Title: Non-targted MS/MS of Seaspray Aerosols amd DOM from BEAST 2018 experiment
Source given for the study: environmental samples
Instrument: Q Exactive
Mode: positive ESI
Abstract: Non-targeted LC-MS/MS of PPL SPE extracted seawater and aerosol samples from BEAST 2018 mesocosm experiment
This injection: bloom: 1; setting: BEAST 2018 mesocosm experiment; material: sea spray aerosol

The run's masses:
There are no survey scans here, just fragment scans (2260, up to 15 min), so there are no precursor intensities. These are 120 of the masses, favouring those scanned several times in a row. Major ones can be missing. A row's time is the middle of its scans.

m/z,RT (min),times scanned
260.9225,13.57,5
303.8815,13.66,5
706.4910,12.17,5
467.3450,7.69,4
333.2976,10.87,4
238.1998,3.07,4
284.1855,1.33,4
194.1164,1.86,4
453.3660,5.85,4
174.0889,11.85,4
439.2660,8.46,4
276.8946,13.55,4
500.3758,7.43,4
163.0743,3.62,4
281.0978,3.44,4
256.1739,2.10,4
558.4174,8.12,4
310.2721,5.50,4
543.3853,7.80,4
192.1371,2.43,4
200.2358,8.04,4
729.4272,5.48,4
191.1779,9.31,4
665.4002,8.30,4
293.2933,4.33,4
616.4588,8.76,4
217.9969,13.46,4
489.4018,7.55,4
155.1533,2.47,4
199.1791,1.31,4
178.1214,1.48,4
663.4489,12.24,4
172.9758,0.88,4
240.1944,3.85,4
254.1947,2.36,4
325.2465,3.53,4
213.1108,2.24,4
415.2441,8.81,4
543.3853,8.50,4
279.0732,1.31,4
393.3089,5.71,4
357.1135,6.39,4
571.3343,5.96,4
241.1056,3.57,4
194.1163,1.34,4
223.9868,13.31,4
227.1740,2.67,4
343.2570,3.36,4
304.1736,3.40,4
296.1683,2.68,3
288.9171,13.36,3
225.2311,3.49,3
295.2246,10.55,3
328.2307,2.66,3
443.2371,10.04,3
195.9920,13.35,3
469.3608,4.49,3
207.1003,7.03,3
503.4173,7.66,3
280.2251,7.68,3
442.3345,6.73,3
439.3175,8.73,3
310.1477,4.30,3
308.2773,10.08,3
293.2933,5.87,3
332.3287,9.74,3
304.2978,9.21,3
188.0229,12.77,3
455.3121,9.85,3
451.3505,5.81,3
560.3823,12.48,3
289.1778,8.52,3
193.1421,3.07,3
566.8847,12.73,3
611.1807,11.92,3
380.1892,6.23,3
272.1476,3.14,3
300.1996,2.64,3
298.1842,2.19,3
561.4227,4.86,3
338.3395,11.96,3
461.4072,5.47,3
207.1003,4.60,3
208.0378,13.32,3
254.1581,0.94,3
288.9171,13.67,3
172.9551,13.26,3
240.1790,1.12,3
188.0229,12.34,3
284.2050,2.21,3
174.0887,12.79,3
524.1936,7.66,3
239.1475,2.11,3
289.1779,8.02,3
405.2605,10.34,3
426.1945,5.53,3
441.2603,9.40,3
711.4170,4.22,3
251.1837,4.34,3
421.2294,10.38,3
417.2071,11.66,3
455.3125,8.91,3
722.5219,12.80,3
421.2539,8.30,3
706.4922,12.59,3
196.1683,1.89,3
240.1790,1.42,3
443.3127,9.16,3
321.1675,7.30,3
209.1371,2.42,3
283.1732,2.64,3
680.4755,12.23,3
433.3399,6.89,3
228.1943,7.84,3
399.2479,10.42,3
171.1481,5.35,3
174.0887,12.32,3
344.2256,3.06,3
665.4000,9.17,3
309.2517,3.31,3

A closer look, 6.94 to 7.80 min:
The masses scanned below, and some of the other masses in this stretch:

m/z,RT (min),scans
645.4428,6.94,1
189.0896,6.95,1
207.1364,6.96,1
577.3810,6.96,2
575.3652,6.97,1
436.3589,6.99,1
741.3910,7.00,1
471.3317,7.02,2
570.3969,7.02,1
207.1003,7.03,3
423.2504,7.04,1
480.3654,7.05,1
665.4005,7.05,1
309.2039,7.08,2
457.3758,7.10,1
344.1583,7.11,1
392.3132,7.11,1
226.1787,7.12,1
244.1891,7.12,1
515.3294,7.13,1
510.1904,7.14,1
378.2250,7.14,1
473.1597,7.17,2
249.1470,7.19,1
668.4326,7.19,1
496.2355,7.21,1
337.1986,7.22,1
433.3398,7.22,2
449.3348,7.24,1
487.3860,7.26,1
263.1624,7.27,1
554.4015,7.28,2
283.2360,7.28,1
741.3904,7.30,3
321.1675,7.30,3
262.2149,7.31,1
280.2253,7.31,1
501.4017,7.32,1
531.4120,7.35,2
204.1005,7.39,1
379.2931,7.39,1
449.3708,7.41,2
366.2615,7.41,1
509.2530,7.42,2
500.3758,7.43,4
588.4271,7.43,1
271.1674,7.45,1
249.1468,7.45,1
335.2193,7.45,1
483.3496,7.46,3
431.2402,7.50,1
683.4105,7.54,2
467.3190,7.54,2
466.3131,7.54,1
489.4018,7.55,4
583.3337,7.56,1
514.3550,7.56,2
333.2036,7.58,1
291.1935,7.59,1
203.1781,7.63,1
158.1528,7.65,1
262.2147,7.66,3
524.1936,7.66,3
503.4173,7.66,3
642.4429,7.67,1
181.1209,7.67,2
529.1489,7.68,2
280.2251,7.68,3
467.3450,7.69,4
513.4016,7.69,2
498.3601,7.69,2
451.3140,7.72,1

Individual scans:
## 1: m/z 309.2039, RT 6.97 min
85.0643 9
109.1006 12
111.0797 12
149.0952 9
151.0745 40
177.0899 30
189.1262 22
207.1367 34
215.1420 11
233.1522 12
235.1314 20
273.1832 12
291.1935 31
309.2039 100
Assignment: Ion formula probably C18H29O4+. The call may need more than this one scan. Estimated probability 0.53.
Assigned peaks: 85.0643 = C5H9O+; 109.1006 = C8H13+; 111.0797 = C7H11O+ loss of C11H18O3; 149.0952 = C10H13O+ loss of C8H16O3; 151.0745 = C9H11O2+ loss of C9H18O2; 177.0899 = C11H13O2+ loss of C7H16O2; 189.1262 = C13H17O+ loss of C5H12O3; 207.1367 = C13H19O2+ loss of C5H10O2; 215.1420 = C15H19O+; 233.1522 = C15H21O2+ loss of C3H8O2; 235.1314 = C14H19O3+ loss of C4H10O; 273.1832 = C18H25O2+ loss of 2 H2O; 291.1935 = C18H27O3+ loss of H2O; 309.2039 = C18H29O4+ (precursor)

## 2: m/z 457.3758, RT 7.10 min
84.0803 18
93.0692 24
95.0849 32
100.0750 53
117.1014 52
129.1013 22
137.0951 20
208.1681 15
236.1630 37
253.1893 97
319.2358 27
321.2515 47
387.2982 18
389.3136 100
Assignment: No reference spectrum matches. Candidate ion formulas, none certain: C29H49N2O2+ 0.75. If right, neutral C29H48N2O2, [M+H]+. Assuming C29H49N2O2+: fragments: 389.3136 C24H41N2O2+, 387.2982 C24H39N2O2+, 321.2515 C19H33N2O2+, 319.2358 C19H31N2O2+, 253.1893 C14H25N2O2+, 236.1630 C14H22NO2+, 208.1681 C13H22NO+, 137.0951 C9H13O+, 129.1013 C6H13N2O+, 117.1014 C5H13N2O+, 100.0750 C5H10NO+, 95.0849 C7H11+, 93.0692 C7H9+, 84.0803 C5H10N+. Losses from the precursor: C5H8 to 389.3136.

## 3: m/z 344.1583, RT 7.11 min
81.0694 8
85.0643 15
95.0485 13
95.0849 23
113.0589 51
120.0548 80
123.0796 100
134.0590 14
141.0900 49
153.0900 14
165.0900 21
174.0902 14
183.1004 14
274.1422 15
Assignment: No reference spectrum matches. Candidate ion formulas, none certain: C18H22N3O4+ 0.86. If right, neutral C18H21N3O4, [M+H]+. Assuming C18H22N3O4+: fragments: 274.1422 C16H20NO3+, 183.1004 C10H15O3+, 174.0902 C11H12NO+, 165.0900 C10H13O2+, 153.0900 C9H13O2+, 141.0900 C8H13O2+, 134.0590 C8H8NO+, 123.0796 C8H11O+, 120.0548 C6H6N3+, 113.0589 C6H9O2+, 95.0849 C7H11+, 95.0485 C6H7O+, 85.0643 C5H9O+, 81.0694 C6H9+.

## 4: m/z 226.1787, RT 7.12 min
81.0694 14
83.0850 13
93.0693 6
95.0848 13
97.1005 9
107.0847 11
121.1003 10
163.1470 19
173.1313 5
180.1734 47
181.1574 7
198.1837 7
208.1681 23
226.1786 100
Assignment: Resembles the [M+H-H2O]+ spectrum of Brassylic acid (O=C(O)CCCCCCCCCCCC(=O)O, m/z 227.1642); the precursor differs by +HN -O. That gives C13H24NO2+. The formula is firmer than the structure.
Assigned peaks: 81.0694 = C6H9+ loss of C7H15NO2; 83.0850 = C6H11+ loss of C7H13NO2; 93.0693 = C7H9+ loss of C6H15NO2; 95.0848 = C7H11+ loss of C6H13NO2; 97.1005 = C7H13+ loss of C6H11NO2; 107.0847 = C8H11+ loss of C5H13NO2; 121.1003 = C9H13+ loss of C4H11NO2; 163.1470 = C12H19+ loss of CH5NO2; 173.1313 = C13H17+ loss of 2 H2O + NH3; 180.1734 = C12H22N+ loss of CH2O2; 181.1574 = C12H21O+ loss of CH3NO; 208.1681 = C13H22NO+ loss of H2O; 226.1786 = C13H24NO2+ (precursor)

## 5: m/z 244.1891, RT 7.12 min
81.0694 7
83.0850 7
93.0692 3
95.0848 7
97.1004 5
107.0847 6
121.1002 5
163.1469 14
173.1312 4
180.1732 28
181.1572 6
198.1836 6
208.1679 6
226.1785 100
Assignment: C13H26NO3+; most likely C13H25NO3 as [M+H]+. No structure assigned. Estimated probability 0.99.
Assigned peaks: 81.0694 = C6H9+ loss of C7H17NO3; 83.0850 = C6H11+ loss of C7H15NO3; 95.0848 = C7H11+ loss of C6H15NO3; 97.1004 = C7H13+ loss of C6H13NO3; 107.0847 = C8H11+; 121.1002 = C9H13+; 163.1469 = C12H19+; 173.1312 = C13H17+; 180.1732 = C12H22N+ loss of CH2O2 + H2O; 181.1572 = C12H21O+ loss of CH5NO2; 198.1836 = C12H24NO+ loss of CH2O2; 208.1679 = C13H22NO+ loss of 2 H2O; 226.1785 = C13H24NO2+ loss of H2O
Structure candidates for C13H25NO3 [M+H]+, most likely first: 21% 13-amino-13-oxotridecanoic acid, NC(=O)CCCCCCCCCCCC(=O)O (in silico); 79% other

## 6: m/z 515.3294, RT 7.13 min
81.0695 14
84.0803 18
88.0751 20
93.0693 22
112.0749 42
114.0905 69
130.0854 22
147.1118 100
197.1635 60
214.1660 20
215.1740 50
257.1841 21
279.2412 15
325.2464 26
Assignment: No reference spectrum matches. Candidate ion formulas, none certain: C26H47N2O8+ 0.61. Assuming C26H47N2O8+: fragments: 325.2464 C18H33N2O3+, 279.2412 C17H31N2O+, 257.1841 C13H25N2O3+, 215.1740 C11H23N2O2+, 197.1635 C11H21N2O+, 147.1118 C6H15N2O2+, 130.0854 C6H12NO2+, 114.0905 C6H12NO+, 112.0749 C6H10NO+, 93.0693 C7H9+, 88.0751 C4H10NO+, 84.0803 C5H10N+, 81.0695 C6H9+.

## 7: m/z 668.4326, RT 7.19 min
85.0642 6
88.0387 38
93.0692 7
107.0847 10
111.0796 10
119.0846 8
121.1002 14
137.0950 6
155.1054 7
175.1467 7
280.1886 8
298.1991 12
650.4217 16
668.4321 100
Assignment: Ion formula C36H62NO10+; adduct and structure open. Estimated probability 0.99.
Assigned peaks: 85.0642 = C5H9O+; 88.0387 = C3H6NO2+; 93.0692 = C7H9+; 107.0847 = C8H11+; 111.0796 = C7H11O+; 119.0846 = C9H11+; 121.1002 = C9H13+; 137.0950 = C9H13O+; 155.1054 = C9H15O2+; 175.1467 = C13H19+; 280.1886 = C16H26NO3+; 298.1991 = C16H28NO4+; 650.4217 = C36H60NO9+ loss of H2O; 668.4321 = C36H62NO10+ (precursor)

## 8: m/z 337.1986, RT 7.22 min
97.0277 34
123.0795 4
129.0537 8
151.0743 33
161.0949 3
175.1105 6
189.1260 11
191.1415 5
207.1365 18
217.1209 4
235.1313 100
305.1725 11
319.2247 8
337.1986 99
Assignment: C19H29O5+; most likely C19H28O5 as [M+H]+. No structure assigned. Estimated probability 0.82.
Assigned peaks: 97.0277 = C5H5O2+; 129.0537 = C6H9O3+; 151.0743 = C9H11O2+ loss of C10H18O3; 175.1105 = C12H15O+ loss of C7H14O4; 189.1260 = C13H17O+ loss of C6H12O4; 191.1415 = C13H19O+ loss of C6H10O4; 207.1365 = C13H19O2+ loss of C6H10O3; 217.1209 = C14H17O2+ loss of C5H12O3; 235.1313 = C14H19O3+ loss of C5H10O2; 305.1725 = C18H25O4+ loss of CH4O; 337.1986 = C19H29O5+ (precursor)

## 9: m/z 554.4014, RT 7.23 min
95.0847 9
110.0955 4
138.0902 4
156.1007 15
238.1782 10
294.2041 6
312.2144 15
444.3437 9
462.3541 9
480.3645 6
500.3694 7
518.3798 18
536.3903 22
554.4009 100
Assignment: C31H56NO7+; most likely C31H55NO7 as [M+H]+. No structure assigned. Estimated probability 0.89.
Assigned peaks: 95.0847 = C7H11+; 110.0955 = C7H12N+; 138.0902 = C8H12NO+; 156.1007 = C8H14NO2+; 238.1782 = C14H24NO2+; 294.2041 = C17H28NO3+; 312.2144 = C17H30NO4+; 444.3437 = C28H46NO3+; 462.3541 = C28H48NO4+ loss of C3H8O3; 480.3645 = C28H50NO5+ loss of C3H6O2; 500.3694 = C31H50NO4+ loss of 3 H2O; 518.3798 = C31H52NO5+ loss of 2 H2O; 536.3903 = C31H54NO6+ loss of H2O; 554.4009 = C31H56NO7+ (precursor)

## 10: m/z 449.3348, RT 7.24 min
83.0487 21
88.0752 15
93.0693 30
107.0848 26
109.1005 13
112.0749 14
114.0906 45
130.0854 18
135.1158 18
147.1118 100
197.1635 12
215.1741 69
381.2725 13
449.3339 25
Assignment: C26H45N2O4+; most likely C26H44N2O4 as [M+H]+. No structure assigned. Estimated probability 0.77.
Assigned peaks: 83.0487 = C5H7O+; 88.0752 = C4H10NO+; 93.0693 = C7H9+; 107.0848 = C8H11+; 109.1005 = C8H13+; 112.0749 = C6H10NO+; 114.0906 = C6H12NO+; 130.0854 = C6H12NO2+; 135.1158 = C10H15+; 147.1118 = C6H15N2O2+; 197.1635 = C11H21N2O+; 215.1741 = C11H23N2O2+; 381.2725 = C21H37N2O4+ loss of C5H8; 449.3339 = C26H45N2O4+ (precursor)

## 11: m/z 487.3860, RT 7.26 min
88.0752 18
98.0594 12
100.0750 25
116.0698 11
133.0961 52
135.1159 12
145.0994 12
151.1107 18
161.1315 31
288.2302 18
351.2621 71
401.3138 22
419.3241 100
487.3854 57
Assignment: Ion formula probably C30H51N2O3+. Estimated probability 0.79.
Assigned peaks: 88.0752 = C4H10NO+; 98.0594 = C5H8NO+; 100.0750 = C5H10NO+; 116.0698 = C5H10NO2+; 133.0961 = C5H13N2O2+; 135.1159 = C10H15+; 145.0994 = C11H13+; 151.1107 = C10H15O+; 161.1315 = C12H17+; 288.2302 = C19H30NO+ loss of C11H21NO2; 351.2621 = C20H35N2O3+ loss of C10H16; 401.3138 = C25H41N2O2+ loss of C5H10O; 419.3241 = C25H43N2O3+ loss of C5H8; 487.3854 = C30H51N2O3+ (precursor)

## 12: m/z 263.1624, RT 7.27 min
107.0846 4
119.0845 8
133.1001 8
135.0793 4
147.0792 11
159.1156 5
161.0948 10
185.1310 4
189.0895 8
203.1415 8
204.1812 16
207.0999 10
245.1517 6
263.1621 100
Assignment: Ion formula C16H23O3+; adduct and structure open. Estimated probability 1.00.
Assigned peaks: 107.0846 = C8H11+ loss of C8H12O3; 119.0845 = C9H11+ loss of C7H12O3; 133.1001 = C10H13+ loss of C6H10O3; 135.0793 = C9H11O+ loss of C7H12O2; 147.0792 = C10H11O+ loss of C6H12O2; 159.1156 = C12H15+ loss of C4H8O3; 161.0948 = C11H13O+ loss of C5H10O2; 185.1310 = C14H17+ loss of C2H6O3; 189.0895 = C12H13O2+ loss of C4H10O; 203.1415 = C14H19O+ loss of C2H4O2; 207.0999 = C12H15O3+ loss of C4H8; 245.1517 = C16H21O2+ loss of H2O; 263.1621 = C16H23O3+ (precursor)

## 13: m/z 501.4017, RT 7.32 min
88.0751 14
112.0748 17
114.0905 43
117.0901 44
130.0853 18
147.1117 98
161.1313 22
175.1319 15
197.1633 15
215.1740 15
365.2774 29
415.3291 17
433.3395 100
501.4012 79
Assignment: Ion formula probably C31H53N2O3+. Estimated probability 0.78.
Assigned peaks: 88.0751 = C4H10NO+; 112.0748 = C6H10NO+; 114.0905 = C6H12NO+; 117.0901 = C6H13O2+; 130.0853 = C6H12NO2+; 147.1117 = C6H15N2O2+; 161.1313 = C12H17+; 175.1319 = C9H19O3+; 197.1633 = C11H21N2O+; 215.1740 = C11H23N2O2+; 365.2774 = C21H37N2O3+ loss of C10H16; 415.3291 = C26H43N2O2+ loss of C5H10O; 433.3395 = C26H45N2O3+ loss of C5H8; 501.4012 = C31H53N2O3+ (precursor)

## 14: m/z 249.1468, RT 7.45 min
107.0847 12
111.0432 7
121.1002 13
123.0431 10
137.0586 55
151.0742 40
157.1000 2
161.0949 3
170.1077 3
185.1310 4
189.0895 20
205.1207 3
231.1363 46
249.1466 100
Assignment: C15H21O3+; most likely C15H20O3 as [M+H]+. No structure assigned. Estimated probability 0.97.
Assigned peaks: 107.0847 = C8H11+ loss of C7H10O3; 111.0432 = C6H7O2+ loss of C9H14O; 121.1002 = C9H13+ loss of C6H8O3; 123.0431 = C7H7O2+ loss of C8H14O; 137.0586 = C8H9O2+ loss of C7H12O; 151.0742 = C9H11O2+ loss of C6H10O; 157.1000 = C12H13+ loss of C3H8O3; 161.0949 = C11H13O+ loss of C4H8O2; 185.1310 = C14H17+ loss of CH2O2 + H2O; 189.0895 = C12H13O2+ loss of C3H8O; 205.1207 = C13H17O2+ loss of C2H4O; 231.1363 = C15H19O2+ loss of H2O; 249.1466 = C15H21O3+ (precursor)

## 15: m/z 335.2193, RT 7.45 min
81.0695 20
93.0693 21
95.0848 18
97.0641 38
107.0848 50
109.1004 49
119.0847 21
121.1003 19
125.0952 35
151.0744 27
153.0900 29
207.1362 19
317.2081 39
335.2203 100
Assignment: Ion formula C20H31O4+; adduct and structure open. Estimated probability 1.00.
Assigned peaks: 81.0695 = C6H9+; 93.0693 = C7H9+; 95.0848 = C7H11+; 97.0641 = C6H9O+; 107.0848 = C8H11+; 109.1004 = C8H13+; 119.0847 = C9H11+; 121.1003 = C9H13+; 125.0952 = C8H13O+; 151.0744 = C9H11O2+ loss of C11H20O2; 153.0900 = C9H13O2+ loss of C11H18O2; 207.1362 = C13H19O2+ loss of C7H12O2; 317.2081 = C20H29O3+ loss of H2O; 335.2203 = C20H31O4+ (precursor)

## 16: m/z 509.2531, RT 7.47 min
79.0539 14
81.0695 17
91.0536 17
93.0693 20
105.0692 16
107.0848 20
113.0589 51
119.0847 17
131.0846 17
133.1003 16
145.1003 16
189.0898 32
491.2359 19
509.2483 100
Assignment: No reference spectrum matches. Candidate ion formulas, none certain: C27H41O7S+ 0.76. If right, neutral C27H40O7S, [M+H]+. Assuming C27H41O7S+: assigned product ions: 189.0898 C12H13O2+, 145.1003 C11H13+, 133.1003 C10H13+, 131.0846 C10H11+, 119.0847 C9H11+, 113.0589 C6H9O2+, 107.0848 C8H11+, 105.0692 C8H9+, 93.0693 C7H9+, 91.0536 C7H7+, 81.0695 C6H9+, 79.0539 C6H7+.

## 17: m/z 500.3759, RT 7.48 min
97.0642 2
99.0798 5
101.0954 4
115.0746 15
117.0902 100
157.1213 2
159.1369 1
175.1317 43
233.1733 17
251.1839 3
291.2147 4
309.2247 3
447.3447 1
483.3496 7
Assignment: [M+NH4]+ of C24H50O9, probably PPG (8), CC(O)COC(C)COC(C)COC(C)COC(C)COC(C)COC(C)COC(C)CO. Estimated probability 0.77.
Assigned peaks: 99.0798 = C6H11O+; 101.0954 = C6H13O+; 115.0746 = C6H11O2+; 117.0902 = C6H13O2+; 175.1317 = C9H19O3+; 233.1733 = C12H25O4+; 483.3496 = C24H51O9+ loss of NH3
Structure candidates for C24H50O9 [M+NH4]+, most likely first: 77% PPG (8), CC(O)COC(C)COC(C)COC(C)COC(C)COC(C)COC(C)COC(C)CO; 5% OCCCOCCCOCCCOCCCOCCCOCCCOCCCOCCCO; 4% CC(O)COC(C)COC(C)COC(C)COCC(C)OCC(C)OCC(C)OCC(C)O; 14% other

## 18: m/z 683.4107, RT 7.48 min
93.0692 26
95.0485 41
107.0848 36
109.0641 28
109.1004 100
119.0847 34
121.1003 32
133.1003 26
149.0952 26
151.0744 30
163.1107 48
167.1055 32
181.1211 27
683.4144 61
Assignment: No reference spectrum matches. Candidate ion formulas, none certain: C40H59O9+ 0.74. If right, neutral C40H58O9, [M+H]+. Assuming C40H59O9+: fragment formulas: 181.1211 C11H17O2+, 167.1055 C10H15O2+, 163.1107 C11H15O+, 151.0744 C9H11O2+, 149.0952 C10H13O+, 133.1003 C10H13+, 121.1003 C9H13+, 119.0847 C9H11+, 109.1004 C8H13+, 109.0641 C7H9O+, 107.0848 C8H11+, 95.0485 C6H7O+, 93.0692 C7H9+.

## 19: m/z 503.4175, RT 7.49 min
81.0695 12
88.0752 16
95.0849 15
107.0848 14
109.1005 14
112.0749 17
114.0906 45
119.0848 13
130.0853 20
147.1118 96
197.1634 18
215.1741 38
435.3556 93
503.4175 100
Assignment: Ion formula probably C31H55N2O3+. Estimated probability 0.82.
Assigned peaks: 81.0695 = C6H9+; 88.0752 = C4H10NO+; 95.0849 = C7H11+; 107.0848 = C8H11+; 109.1005 = C8H13+; 112.0749 = C6H10NO+; 114.0906 = C6H12NO+; 119.0848 = C9H11+; 130.0853 = C6H12NO2+; 147.1118 = C6H15N2O2+; 197.1634 = C11H21N2O+; 215.1741 = C11H23N2O2+; 435.3556 = C26H47N2O3+ loss of C5H8; 503.4175 = C31H55N2O3+ (precursor)

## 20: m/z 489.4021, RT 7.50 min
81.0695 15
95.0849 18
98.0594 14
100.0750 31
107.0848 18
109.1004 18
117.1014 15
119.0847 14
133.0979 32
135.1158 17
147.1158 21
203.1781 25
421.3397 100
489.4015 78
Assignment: Ion formula probably C30H53N2O3+. Estimated probability 0.64.
Assigned peaks: 81.0695 = C6H9+; 95.0849 = C7H11+; 98.0594 = C5H8NO+; 100.0750 = C5H10NO+; 107.0848 = C8H11+; 109.1004 = C8H13+; 117.1014 = C5H13N2O+; 119.0847 = C9H11+; 135.1158 = C10H15+; 147.1158 = C11H15+; 203.1781 = C15H23+; 421.3397 = C25H45N2O3+ loss of C5H8; 489.4015 = C30H53N2O3+ (precursor)

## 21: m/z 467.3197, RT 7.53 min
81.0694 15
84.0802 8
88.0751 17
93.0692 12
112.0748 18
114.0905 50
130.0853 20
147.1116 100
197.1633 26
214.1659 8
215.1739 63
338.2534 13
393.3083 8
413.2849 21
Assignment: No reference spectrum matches. Candidate ion formulas, none certain: C24H43N4O5+ 0.50. If right, neutral C24H42N4O5, [M+H]+. Assuming C24H43N4O5+: assigned ions: 393.3083 C23H41N2O3+, 215.1739 C11H23N2O2+, 197.1633 C11H21N2O+, 147.1116 C6H15N2O2+, 130.0853 C6H12NO2+, 114.0905 C6H12NO+, 112.0748 C6H10NO+, 93.0692 C7H9+, 88.0751 C4H10NO+, 84.0802 C5H10N+, 81.0694 C6H9+.

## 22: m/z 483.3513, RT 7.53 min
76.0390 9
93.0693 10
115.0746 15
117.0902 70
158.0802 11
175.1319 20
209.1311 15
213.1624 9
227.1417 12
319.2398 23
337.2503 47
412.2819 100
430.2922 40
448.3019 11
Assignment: Comes out with scan 17, and the two masses fit one molecule, C24H50O9, as [M+NH4]+ there and [M+H]+ here. From this scan alone: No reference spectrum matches. No formula scored well. Fragments with one fitting formula: 158.0802 C7H12NO3+, 117.0902 C6H13O2+, 115.0746 C6H11O2+, 93.0693 C7H9+, 76.0390 C2H6NO2+.

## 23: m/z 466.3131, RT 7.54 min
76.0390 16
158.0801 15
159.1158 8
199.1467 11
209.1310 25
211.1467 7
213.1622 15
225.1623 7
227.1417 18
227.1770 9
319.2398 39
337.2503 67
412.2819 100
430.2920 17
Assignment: C26H43NO6, seen as [M+H]+. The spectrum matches glycocholic acid, CC(CCC(=O)NCC(=O)O)C1CCC2C3C(O)CC4CC(O)CCC4(C)C3CC(O)C12C (MSI level 2).
Assigned peaks: 76.0390 = C2H6NO2+; 158.0801 = C7H12NO3+; 159.1158 = C12H15+; 199.1467 = C15H19+; 209.1310 = C16H17+; 211.1467 = C16H19+; 213.1622 = C16H21+; 225.1623 = C17H21+; 227.1417 = C16H19O+; 227.1770 = C17H23+; 319.2398 = C24H31+; 337.2503 = C24H33O+; 412.2819 = C26H38NO3+ loss of 3 H2O; 430.2920 = C26H40NO4+ loss of 2 H2O

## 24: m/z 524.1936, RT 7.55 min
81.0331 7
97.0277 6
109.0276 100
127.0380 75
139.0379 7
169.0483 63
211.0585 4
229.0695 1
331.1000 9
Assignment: [M+NH4]+ of C21H30O14; a weak lead is CC(=O)OCC(COC(C)=O)OC1OC(COC(C)=O)C(OC(C)=O)C(OC(C)=O)C1OC(C)=O or something close to it. Estimated probability 0.52.
Assigned peaks: 81.0331 = C5H5O+; 97.0277 = C5H5O2+; 109.0276 = C6H5O2+; 127.0380 = C6H7O3+; 139.0379 = C7H7O3+; 169.0483 = C8H9O4+; 211.0585 = C10H11O5+; 331.1000 = C14H19O9+ loss of C7H15NO5
Structure candidates for C21H30O14 [M+NH4]+, most likely first: 24% CC(=O)OCC(COC(C)=O)OC1OC(COC(C)=O)C(OC(C)=O)C(OC(C)=O)C1OC(C)=O; 12% CC(=O)OCC(COC1OC(COC(C)=O)C(OC(C)=O)C(OC(C)=O)C1OC(C)=O)OC(C)=O; 64% other

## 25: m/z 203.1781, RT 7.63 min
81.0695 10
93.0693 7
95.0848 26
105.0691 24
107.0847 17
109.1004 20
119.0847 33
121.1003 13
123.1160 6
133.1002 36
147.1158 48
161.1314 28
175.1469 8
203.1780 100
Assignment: Ion formula C15H23+; adduct and structure open. Estimated probability 1.00.
Assigned peaks: 81.0695 = C6H9+ loss of C9H14; 93.0693 = C7H9+ loss of C8H14; 95.0848 = C7H11+ loss of C8H12; 105.0691 = C8H9+ loss of C7H14; 107.0847 = C8H11+ loss of C7H12; 109.1004 = C8H13+ loss of C7H10; 119.0847 = C9H11+ loss of C6H12; 121.1003 = C9H13+ loss of C6H10; 123.1160 = C9H15+ loss of C6H8; 133.1002 = C10H13+ loss of C5H10; 147.1158 = C11H15+ loss of C4H8; 161.1314 = C12H17+ loss of C3H6; 175.1469 = C13H19+ loss of C2H4; 203.1780 = C15H23+ (precursor)

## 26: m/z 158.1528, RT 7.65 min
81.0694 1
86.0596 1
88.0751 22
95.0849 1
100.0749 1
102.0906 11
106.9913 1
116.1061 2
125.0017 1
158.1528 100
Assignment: C9H20NO+; most likely C9H19NO as [M+H]+. No structure assigned. Estimated probability 1.00.
Assigned peaks: 88.0751 = C4H10NO+ loss of C5H10; 100.0749 = C5H10NO+ loss of C4H10; 102.0906 = C5H12NO+ loss of C4H8; 116.1061 = C6H14NO+ loss of C3H6; 158.1528 = C9H20NO+ (precursor)

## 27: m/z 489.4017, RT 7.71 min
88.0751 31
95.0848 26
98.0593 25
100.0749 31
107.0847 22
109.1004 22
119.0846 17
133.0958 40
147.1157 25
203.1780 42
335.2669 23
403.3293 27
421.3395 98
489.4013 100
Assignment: Ion formula probably C30H53N2O3+. Estimated probability 0.64.
Assigned peaks: 88.0751 = C4H10NO+; 95.0848 = C7H11+; 98.0593 = C5H8NO+; 100.0749 = C5H10NO+; 107.0847 = C8H11+; 109.1004 = C8H13+; 119.0846 = C9H11+; 133.0958 = C5H13N2O2+; 147.1157 = C11H15+; 203.1780 = C15H23+; 335.2669 = C20H35N2O2+ loss of C10H18O; 403.3293 = C25H43N2O2+ loss of C5H10O; 421.3395 = C25H45N2O3+ loss of C5H8; 489.4013 = C30H53N2O3+ (precursor)

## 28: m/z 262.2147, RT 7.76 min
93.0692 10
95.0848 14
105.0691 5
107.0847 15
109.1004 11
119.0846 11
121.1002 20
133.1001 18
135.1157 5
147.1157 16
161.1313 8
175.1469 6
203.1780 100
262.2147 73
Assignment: Ion formula C17H28NO+; adduct and structure open. Estimated probability 0.98.
Assigned peaks: 93.0692 = C7H9+ loss of C10H19NO; 95.0848 = C7H11+ loss of C10H17NO; 105.0691 = C8H9+ loss of C9H19NO; 107.0847 = C8H11+ loss of C9H17NO; 109.1004 = C8H13+ loss of C9H15NO; 119.0846 = C9H11+ loss of C8H17NO; 121.1002 = C9H13+ loss of C8H15NO; 133.1001 = C10H13+ loss of C7H15NO; 135.1157 = C10H15+ loss of C7H13NO; 147.1157 = C11H15+ loss of C6H13NO; 161.1313 = C12H17+ loss of C5H11NO; 175.1469 = C13H19+ loss of C4H9NO; 203.1780 = C15H23+ loss of C2H5NO; 262.2147 = C17H28NO+ (precursor)

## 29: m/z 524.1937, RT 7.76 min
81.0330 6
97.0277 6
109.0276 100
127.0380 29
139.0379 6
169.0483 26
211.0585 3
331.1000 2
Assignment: [M+NH4]+ of C21H30O14; a weak lead is CC(=O)OCC(COC(C)=O)OC1OC(COC(C)=O)C(OC(C)=O)C(OC(C)=O)C1OC(C)=O or something close to it. Estimated probability 0.52. Class: Carboxylic acids and derivatives.
Assigned peaks: 81.0330 = C5H5O+; 97.0277 = C5H5O2+; 109.0276 = C6H5O2+; 127.0380 = C6H7O3+; 139.0379 = C7H7O3+; 169.0483 = C8H9O4+
Structure candidates for C21H30O14 [M+NH4]+, most likely first: 24% CC(=O)OCC(COC(C)=O)OC1OC(COC(C)=O)C(OC(C)=O)C(OC(C)=O)C1OC(C)=O; 12% CC(=O)OCC(COC1OC(COC(C)=O)C(OC(C)=O)C(OC(C)=O)C1OC(C)=O)OC(C)=O; 64% other

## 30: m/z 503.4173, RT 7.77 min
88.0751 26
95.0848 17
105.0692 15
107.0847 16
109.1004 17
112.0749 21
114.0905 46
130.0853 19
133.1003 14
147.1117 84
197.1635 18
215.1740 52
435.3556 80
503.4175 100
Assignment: Ion formula probably C31H55N2O3+. Estimated probability 0.82.
Assigned peaks: 88.0751 = C4H10NO+; 95.0848 = C7H11+; 105.0692 = C8H9+; 107.0847 = C8H11+; 109.1004 = C8H13+; 112.0749 = C6H10NO+; 114.0905 = C6H12NO+; 130.0853 = C6H12NO2+; 133.1003 = C10H13+; 147.1117 = C6H15N2O2+; 197.1635 = C11H21N2O+; 215.1740 = C11H23N2O2+; 435.3556 = C26H47N2O3+ loss of C5H8; 503.4175 = C31H55N2O3+ (precursor)

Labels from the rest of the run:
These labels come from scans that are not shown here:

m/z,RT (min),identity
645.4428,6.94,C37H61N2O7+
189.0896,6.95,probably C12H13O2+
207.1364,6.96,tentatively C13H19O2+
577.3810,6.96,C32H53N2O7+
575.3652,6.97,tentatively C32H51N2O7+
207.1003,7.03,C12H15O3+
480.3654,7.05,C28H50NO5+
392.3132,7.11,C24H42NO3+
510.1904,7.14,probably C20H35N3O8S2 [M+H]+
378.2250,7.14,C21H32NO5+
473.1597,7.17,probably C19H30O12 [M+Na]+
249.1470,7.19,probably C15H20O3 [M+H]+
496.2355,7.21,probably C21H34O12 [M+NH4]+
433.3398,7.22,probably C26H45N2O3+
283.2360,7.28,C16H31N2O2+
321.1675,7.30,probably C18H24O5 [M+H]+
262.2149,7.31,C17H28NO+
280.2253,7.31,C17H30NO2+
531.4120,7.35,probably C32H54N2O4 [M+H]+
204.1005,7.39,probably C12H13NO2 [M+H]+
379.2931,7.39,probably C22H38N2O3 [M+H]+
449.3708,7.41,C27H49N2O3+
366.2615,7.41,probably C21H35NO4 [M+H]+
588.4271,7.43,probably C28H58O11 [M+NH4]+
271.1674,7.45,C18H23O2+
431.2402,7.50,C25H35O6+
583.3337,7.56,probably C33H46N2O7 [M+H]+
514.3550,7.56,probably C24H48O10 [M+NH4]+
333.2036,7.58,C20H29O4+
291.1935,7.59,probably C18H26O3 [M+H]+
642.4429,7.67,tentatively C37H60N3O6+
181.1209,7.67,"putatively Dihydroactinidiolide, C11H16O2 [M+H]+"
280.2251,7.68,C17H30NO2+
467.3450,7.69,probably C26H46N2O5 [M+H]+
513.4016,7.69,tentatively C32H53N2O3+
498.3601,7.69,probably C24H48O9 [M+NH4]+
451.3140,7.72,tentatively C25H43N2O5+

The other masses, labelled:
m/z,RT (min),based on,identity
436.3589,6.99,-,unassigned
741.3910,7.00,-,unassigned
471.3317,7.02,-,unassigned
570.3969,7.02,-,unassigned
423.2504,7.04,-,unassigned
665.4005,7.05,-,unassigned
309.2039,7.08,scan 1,tentatively C18H29O4+
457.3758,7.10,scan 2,unassigned
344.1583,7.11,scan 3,unassigned
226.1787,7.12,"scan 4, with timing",probably [M+H-H2O]+ of the molecule that gives 244.1891 (C13H25NO3)
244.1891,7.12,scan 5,probably C13H25NO3 [M+H]+
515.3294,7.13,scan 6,unassigned
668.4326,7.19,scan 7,C36H62NO10+
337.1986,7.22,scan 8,probably C19H28O5 [M+H]+
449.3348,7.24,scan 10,probably C26H44N2O4 [M+H]+
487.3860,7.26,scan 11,tentatively C30H51N2O3+
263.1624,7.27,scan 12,C16H23O3+
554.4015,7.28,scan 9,probably C31H55NO7 [M+H]+
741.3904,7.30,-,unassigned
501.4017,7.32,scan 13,tentatively C31H53N2O3+
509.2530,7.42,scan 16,unassigned
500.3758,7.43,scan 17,"likely PPG (8), C24H50O9 [M+NH4]+, usually a lab contaminant"
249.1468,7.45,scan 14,probably C15H20O3 [M+H]+
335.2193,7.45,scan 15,C20H31O4+
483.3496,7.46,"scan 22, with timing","probably [M+H]+ of the molecule that gives 500.3758 (likely PPG (8)), usually a lab contaminant"
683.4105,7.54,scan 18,unassigned
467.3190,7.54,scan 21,unassigned
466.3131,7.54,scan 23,"putatively glycocholic acid, C26H43NO6 [M+H]+"
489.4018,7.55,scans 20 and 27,tentatively C30H53N2O3+
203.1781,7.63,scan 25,C15H23+
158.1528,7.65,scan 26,probably C9H19NO [M+H]+
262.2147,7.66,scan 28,C17H28NO+
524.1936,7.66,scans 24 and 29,"tentatively CC(=O)OCC(COC(C)=O)OC1OC(COC(C)=O)C(OC(C)=O)C(OC(C)=O)C1OC(C)=O or an isomer, C21H30O14 [M+NH4]+"
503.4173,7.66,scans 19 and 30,tentatively C31H55N2O3+
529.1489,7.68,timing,probably [M+Na]+ of the molecule that gives 524.1936 (C21H30O14)

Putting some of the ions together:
- At 7.12 min, 2 masses probably come from one molecule, C13H25NO3: 244.1891 [M+H]+ and 226.1787 [M+H-H2O]+.
- At 7.43 min, 2 masses probably come from one molecule, likely PPG (8) (C24H50O9), usually a lab contaminant: 500.3758 [M+NH4]+ and 483.3496 [M+H]+.
- At 7.66 min, 2 masses probably come from one molecule, tentatively CC(=O)OCC(COC(C)=O)OC1OC(COC(C)=O)C(OC(C)=O)C(OC(C)=O)C1OC(C)=O or an isomer (C21H30O14): 524.1936 [M+NH4]+ and 529.1489 [M+Na]+.